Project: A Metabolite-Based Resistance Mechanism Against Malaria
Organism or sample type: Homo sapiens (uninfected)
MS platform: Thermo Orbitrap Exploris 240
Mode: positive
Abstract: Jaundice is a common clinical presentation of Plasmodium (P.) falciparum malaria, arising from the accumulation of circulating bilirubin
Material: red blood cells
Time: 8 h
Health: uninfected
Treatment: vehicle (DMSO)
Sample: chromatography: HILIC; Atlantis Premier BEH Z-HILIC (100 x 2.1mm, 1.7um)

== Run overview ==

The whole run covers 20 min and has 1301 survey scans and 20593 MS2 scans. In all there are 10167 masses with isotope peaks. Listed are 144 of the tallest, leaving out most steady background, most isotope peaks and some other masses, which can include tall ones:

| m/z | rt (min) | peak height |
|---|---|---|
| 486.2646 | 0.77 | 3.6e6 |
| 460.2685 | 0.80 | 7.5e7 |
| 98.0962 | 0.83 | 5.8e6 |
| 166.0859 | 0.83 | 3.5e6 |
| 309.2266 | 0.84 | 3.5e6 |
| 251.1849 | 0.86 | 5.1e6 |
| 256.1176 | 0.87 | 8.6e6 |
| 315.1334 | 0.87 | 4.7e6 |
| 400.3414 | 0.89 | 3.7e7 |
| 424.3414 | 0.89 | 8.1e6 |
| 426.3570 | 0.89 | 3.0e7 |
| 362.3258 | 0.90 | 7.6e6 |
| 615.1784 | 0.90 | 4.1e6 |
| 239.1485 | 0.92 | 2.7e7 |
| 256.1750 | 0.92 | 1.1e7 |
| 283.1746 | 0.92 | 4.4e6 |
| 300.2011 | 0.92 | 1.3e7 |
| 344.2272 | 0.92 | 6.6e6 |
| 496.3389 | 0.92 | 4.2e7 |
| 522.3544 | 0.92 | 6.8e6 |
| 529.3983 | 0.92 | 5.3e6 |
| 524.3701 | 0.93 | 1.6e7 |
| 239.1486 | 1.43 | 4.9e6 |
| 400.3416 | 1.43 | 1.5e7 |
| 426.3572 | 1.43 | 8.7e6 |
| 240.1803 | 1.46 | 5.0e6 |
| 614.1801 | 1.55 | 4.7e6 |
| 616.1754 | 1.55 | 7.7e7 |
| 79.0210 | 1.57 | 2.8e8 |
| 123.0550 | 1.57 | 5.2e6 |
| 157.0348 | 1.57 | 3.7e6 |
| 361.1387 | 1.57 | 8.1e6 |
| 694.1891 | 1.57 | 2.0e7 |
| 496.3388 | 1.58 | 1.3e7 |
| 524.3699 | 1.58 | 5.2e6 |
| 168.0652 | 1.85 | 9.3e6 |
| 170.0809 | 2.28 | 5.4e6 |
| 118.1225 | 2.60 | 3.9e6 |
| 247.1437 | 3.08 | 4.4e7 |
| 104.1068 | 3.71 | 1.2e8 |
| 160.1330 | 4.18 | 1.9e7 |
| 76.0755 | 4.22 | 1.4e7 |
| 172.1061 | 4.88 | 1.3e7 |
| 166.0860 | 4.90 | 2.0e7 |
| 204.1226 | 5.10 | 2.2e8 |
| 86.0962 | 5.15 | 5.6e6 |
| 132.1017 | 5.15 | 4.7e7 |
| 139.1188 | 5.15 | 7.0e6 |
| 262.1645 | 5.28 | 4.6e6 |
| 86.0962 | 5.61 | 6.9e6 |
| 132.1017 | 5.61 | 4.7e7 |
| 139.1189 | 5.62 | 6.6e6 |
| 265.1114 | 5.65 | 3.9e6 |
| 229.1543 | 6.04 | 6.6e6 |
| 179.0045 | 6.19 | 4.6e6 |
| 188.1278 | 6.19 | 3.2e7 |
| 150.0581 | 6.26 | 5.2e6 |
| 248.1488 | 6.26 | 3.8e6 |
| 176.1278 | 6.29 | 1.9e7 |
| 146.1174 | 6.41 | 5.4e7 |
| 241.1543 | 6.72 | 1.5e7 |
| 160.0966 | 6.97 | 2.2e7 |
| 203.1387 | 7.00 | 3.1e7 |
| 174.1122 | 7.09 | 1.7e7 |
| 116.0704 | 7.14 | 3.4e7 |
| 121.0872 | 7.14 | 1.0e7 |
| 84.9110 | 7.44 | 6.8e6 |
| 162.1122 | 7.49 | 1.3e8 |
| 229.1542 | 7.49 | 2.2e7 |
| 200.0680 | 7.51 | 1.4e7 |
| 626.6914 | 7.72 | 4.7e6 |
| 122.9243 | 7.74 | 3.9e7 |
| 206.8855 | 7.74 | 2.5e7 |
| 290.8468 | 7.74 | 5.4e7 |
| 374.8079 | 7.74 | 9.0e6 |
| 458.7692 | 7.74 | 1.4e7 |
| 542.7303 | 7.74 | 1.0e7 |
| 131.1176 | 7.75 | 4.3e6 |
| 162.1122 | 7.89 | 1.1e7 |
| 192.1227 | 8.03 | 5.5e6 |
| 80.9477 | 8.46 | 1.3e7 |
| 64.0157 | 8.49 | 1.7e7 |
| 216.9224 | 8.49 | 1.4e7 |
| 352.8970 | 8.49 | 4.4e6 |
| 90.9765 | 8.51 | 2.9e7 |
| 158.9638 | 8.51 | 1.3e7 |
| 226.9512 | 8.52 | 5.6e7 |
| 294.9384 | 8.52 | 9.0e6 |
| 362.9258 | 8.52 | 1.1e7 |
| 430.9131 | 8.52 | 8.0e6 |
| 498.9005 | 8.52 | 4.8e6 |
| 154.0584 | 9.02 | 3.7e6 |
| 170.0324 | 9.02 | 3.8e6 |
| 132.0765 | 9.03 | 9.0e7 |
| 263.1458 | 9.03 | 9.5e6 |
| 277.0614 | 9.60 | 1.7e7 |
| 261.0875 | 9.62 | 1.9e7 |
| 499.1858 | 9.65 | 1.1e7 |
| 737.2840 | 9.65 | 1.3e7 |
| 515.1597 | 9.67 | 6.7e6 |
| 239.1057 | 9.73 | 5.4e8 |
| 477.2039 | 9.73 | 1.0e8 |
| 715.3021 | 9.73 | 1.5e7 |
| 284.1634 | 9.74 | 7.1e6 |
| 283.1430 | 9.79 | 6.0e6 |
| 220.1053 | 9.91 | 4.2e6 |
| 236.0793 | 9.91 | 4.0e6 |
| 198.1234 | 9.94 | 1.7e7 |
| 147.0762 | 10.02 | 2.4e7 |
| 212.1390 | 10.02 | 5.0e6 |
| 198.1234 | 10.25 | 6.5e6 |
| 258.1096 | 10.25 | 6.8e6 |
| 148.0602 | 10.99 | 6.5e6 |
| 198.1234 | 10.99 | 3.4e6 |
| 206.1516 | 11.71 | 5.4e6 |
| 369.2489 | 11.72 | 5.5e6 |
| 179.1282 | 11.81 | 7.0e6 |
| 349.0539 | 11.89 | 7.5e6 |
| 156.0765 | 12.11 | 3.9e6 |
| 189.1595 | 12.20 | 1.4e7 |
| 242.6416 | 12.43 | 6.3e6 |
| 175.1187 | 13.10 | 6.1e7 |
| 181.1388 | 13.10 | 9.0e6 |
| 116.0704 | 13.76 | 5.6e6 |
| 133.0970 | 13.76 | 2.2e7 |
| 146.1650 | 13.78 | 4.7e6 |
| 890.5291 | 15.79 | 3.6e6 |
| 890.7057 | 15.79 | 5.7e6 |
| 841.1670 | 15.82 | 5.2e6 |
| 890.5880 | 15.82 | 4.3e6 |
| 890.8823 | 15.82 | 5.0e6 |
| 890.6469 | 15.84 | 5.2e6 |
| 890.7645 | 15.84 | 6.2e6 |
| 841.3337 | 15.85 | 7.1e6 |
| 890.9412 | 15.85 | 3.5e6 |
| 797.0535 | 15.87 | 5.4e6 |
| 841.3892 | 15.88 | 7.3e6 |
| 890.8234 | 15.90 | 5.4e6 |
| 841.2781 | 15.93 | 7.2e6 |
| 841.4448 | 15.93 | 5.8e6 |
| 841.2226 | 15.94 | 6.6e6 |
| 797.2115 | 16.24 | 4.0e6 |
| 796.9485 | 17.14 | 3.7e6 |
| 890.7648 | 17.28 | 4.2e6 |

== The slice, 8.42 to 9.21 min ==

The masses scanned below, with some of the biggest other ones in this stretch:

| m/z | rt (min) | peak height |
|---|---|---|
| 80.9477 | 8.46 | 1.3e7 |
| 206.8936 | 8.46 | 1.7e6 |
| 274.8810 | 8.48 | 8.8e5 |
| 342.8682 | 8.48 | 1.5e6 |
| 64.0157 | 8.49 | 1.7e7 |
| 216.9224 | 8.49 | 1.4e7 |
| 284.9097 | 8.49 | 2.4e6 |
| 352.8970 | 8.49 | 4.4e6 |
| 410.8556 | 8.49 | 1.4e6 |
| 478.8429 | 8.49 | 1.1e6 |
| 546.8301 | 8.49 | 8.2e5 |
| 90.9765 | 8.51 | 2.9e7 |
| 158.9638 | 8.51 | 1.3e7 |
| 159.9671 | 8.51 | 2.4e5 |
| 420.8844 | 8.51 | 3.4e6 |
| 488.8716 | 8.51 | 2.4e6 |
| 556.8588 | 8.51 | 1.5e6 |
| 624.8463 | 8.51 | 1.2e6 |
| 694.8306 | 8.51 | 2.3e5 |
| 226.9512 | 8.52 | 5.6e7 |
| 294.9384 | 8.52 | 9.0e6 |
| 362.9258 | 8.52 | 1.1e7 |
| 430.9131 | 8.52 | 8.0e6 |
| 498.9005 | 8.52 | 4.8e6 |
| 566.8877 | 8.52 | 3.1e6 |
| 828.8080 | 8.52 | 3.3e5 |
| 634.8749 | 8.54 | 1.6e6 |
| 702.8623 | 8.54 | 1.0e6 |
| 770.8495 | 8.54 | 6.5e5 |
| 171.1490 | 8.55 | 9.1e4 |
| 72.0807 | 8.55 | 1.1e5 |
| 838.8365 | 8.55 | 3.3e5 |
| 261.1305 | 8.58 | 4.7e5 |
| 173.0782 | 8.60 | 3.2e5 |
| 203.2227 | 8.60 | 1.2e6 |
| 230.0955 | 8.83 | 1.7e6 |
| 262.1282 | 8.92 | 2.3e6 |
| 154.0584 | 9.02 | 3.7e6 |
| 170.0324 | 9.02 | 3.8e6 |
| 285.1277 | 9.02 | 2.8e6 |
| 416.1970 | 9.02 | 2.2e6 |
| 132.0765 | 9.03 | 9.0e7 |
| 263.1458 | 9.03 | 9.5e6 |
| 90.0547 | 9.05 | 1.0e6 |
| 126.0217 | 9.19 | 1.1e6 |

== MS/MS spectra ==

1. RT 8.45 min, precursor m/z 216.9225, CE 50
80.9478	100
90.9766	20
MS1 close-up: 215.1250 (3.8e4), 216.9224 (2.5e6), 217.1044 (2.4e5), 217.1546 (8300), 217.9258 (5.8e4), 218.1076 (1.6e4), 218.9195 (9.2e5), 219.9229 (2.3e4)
Likely salt cluster ion: C2O2ClF3Na3+. (p = 0.97)

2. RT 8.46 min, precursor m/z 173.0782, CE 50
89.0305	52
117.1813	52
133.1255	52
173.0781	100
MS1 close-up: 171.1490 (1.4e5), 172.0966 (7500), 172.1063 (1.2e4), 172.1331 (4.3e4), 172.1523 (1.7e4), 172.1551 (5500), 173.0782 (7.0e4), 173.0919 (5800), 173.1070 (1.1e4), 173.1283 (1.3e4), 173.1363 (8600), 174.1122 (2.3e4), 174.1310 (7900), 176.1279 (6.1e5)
The ion is C6H14NaO4+. Another ion of the same compound would help confirm this. Some main peaks are unassigned, so the spectrum may be mixed.

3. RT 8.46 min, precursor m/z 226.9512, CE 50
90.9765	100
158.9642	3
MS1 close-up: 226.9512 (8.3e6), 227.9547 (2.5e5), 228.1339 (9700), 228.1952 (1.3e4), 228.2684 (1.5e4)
Likely salt cluster ion. (p = 0.97)

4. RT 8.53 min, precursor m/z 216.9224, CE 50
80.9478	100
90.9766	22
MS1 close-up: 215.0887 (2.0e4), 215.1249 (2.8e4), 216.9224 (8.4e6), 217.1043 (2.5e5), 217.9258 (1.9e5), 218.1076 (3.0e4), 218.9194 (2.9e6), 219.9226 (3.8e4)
Likely salt cluster ion: C2O2ClF3Na3+. (p = 0.97)

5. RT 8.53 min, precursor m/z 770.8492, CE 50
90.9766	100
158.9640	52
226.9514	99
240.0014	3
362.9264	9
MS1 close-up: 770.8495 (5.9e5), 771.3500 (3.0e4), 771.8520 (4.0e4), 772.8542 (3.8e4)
Likely salt cluster ion. This scan alone may not settle the call. (p = 0.88)

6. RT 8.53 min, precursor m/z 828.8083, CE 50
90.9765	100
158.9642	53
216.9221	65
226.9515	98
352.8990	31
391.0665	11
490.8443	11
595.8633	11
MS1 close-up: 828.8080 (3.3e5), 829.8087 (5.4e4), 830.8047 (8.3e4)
Likely salt cluster ion: C11H11O22ClNa13+. (p = 0.81)

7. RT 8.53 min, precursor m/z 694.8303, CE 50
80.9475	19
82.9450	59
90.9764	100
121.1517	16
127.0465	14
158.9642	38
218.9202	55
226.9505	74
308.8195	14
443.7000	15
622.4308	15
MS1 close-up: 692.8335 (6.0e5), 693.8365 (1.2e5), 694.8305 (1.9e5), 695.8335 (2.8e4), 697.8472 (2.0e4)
Likely inorganic or metal-containing ion. (p = 0.80)

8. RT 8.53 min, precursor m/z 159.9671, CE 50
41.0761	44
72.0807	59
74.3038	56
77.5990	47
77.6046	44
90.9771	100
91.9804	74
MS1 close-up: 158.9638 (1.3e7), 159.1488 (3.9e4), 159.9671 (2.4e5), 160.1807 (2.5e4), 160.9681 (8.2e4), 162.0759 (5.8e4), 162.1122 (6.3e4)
Likely inorganic or metal-containing ion. (p = 0.80)

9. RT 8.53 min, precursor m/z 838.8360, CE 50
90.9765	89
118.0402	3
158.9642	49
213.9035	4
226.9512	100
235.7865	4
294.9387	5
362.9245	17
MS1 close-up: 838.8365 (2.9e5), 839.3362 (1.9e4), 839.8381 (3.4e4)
Likely salt cluster ion. This scan alone may not settle the call. (p = 0.88)

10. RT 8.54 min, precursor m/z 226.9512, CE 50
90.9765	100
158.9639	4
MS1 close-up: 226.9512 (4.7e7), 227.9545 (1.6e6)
Likely salt cluster ion. (p = 0.97)

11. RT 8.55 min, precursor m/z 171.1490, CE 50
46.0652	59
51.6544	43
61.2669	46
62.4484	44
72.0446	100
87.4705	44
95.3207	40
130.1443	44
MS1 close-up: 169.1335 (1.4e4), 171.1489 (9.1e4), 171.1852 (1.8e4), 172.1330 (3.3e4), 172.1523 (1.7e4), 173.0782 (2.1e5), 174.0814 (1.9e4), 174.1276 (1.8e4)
Ion C9H19N2O+, likely [M+H]+ of C9H18N2O; structure open. Some main peaks are unassigned, so the spectrum may be mixed.

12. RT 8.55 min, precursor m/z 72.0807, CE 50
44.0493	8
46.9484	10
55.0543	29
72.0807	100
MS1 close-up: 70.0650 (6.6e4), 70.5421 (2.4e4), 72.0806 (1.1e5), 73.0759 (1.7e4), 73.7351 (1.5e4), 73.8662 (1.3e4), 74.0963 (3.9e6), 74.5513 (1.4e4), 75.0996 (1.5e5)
Ion C4H10N+, likely [M+H]+ of C4H9N; structure open. (p = 0.93).
Chance of each structure for C4H9N [M+H]+: Pyrrolidine, C1CCNC1 (0.18); but-1-en-2-amine, C=C(N)CC (0.04); N-methylprop-1-en-2-amine, C=C(C)NC (0.04); not listed (0.74)
Fragment ions: 44.0493: C2H6N+; 55.0543: C4H7+; 72.0807: precursor

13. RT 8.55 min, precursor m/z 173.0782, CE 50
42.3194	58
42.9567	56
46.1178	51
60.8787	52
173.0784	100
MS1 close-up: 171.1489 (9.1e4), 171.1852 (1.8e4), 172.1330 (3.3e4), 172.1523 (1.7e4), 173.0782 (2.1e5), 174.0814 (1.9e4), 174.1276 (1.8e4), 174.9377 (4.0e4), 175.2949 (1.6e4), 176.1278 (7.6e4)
The ion is C6H14NaO4+. Another ion of the same compound would help confirm this. Some main peaks are unassigned, so the spectrum may be mixed.

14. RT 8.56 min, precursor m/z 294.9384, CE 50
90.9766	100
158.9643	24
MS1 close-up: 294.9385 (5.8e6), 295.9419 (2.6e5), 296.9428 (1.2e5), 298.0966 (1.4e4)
Likely salt cluster ion. (p = 0.65)

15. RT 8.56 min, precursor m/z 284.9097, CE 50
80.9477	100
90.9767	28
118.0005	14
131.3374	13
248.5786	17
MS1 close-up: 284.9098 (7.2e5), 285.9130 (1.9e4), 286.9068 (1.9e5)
Likely salt cluster ion: C3H3O6ClNa5+. (p = 0.95)

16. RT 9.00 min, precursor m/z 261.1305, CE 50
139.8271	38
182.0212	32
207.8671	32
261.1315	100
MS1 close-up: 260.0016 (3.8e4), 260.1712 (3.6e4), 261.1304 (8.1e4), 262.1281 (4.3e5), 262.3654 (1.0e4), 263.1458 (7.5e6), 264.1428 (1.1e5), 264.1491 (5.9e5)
The ion is C10H22NaO6+. Another ion of the same compound would help confirm this. Some main peaks are unassigned, so the spectrum may be mixed.

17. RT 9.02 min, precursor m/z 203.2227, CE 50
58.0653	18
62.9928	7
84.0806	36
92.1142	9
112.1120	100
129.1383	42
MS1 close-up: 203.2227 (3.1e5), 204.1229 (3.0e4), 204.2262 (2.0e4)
C10H26N4, seen as [M+H]+; assigned to Spermine, NCCCNCCCCNCCCN. Some main peaks are unassigned, so the spectrum may be mixed.

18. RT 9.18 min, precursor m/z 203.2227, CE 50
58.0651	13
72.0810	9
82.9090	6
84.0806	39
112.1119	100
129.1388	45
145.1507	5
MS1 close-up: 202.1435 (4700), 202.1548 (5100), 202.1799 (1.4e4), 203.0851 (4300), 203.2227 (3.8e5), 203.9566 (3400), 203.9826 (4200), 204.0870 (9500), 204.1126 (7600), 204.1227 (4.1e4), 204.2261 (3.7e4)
Spermine, C10H26N4, [M+H]+, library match (level 2). SMILES NCCCNCCCCNCCCN A positional isomer or stereoisomer could give the same spectrum.
Fragment ions: 58.0651: C3H8N+; 72.0810: C4H10N+; 84.0806: C5H10N+; 129.1388: C7H17N2+ (*CCCCNCCCN)

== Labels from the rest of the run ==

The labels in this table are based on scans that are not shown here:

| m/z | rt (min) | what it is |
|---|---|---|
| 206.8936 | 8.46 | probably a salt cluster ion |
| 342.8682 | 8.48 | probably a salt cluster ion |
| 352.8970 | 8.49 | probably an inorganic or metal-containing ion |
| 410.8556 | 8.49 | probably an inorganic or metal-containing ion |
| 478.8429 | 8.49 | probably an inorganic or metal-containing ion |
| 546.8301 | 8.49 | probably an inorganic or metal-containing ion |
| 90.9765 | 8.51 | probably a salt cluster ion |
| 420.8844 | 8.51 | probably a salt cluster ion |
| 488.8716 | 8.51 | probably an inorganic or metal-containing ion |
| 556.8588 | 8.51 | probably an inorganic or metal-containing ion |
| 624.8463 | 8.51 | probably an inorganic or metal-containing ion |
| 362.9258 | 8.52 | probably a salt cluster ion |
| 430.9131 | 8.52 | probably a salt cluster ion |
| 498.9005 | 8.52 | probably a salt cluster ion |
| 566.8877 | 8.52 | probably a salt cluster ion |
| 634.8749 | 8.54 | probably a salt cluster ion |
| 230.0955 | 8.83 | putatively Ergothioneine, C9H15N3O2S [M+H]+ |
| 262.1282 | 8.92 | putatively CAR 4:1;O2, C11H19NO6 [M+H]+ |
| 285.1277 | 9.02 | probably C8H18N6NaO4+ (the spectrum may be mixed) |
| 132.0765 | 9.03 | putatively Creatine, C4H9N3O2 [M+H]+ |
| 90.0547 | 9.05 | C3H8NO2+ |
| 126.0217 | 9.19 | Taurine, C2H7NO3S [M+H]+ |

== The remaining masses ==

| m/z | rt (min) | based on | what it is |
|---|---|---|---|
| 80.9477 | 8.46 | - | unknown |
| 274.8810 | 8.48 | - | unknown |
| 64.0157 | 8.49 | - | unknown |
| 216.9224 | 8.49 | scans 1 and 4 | probably a salt cluster ion |
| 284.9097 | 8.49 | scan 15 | probably a salt cluster ion |
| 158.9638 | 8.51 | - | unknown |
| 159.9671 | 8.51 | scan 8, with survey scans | probably an isotope peak of 158.9638 |
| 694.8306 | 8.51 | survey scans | probably an isotope peak of 692.8335 |
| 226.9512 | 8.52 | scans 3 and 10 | probably a salt cluster ion |
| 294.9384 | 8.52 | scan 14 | probably a salt cluster ion |
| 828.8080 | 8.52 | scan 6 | probably a salt cluster ion |
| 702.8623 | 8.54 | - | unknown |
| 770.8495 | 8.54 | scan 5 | probably a salt cluster ion |
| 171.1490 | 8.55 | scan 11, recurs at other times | probably C9H18N2O [M+H]+ (the spectrum may be mixed) (perhaps background, or a peak's tail) |
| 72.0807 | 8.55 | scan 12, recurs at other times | probably C4H9N [M+H]+ (perhaps background, or a peak's tail) |
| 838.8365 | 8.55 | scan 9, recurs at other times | probably a salt cluster ion (perhaps background, or a peak's tail) |
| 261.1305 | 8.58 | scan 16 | probably C10H22NaO6+ (the spectrum may be mixed) |
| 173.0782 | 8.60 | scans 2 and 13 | probably C6H14NaO4+ (the spectrum may be mixed) |
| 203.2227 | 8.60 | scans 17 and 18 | likely Spermine, C10H26N4 [M+H]+ (the spectrum may be mixed) |
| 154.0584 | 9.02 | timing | probably [M+Na]+ of the molecule that gives 132.0765 (putatively Creatine) |
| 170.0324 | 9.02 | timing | probably [M+K]+ of the molecule that gives 132.0765 (putatively Creatine) |
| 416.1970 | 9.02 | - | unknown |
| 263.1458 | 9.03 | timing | probably [2M+H]+ of the molecule that gives 132.0765 (putatively Creatine) |

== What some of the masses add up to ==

- At 9.03 min, 4 masses probably come from one molecule, putatively Creatine (C4H9N3O2): 132.0765 [M+H]+, 154.0584 [M+Na]+, 170.0324 [M+K]+ and 263.1458 [2M+H]+.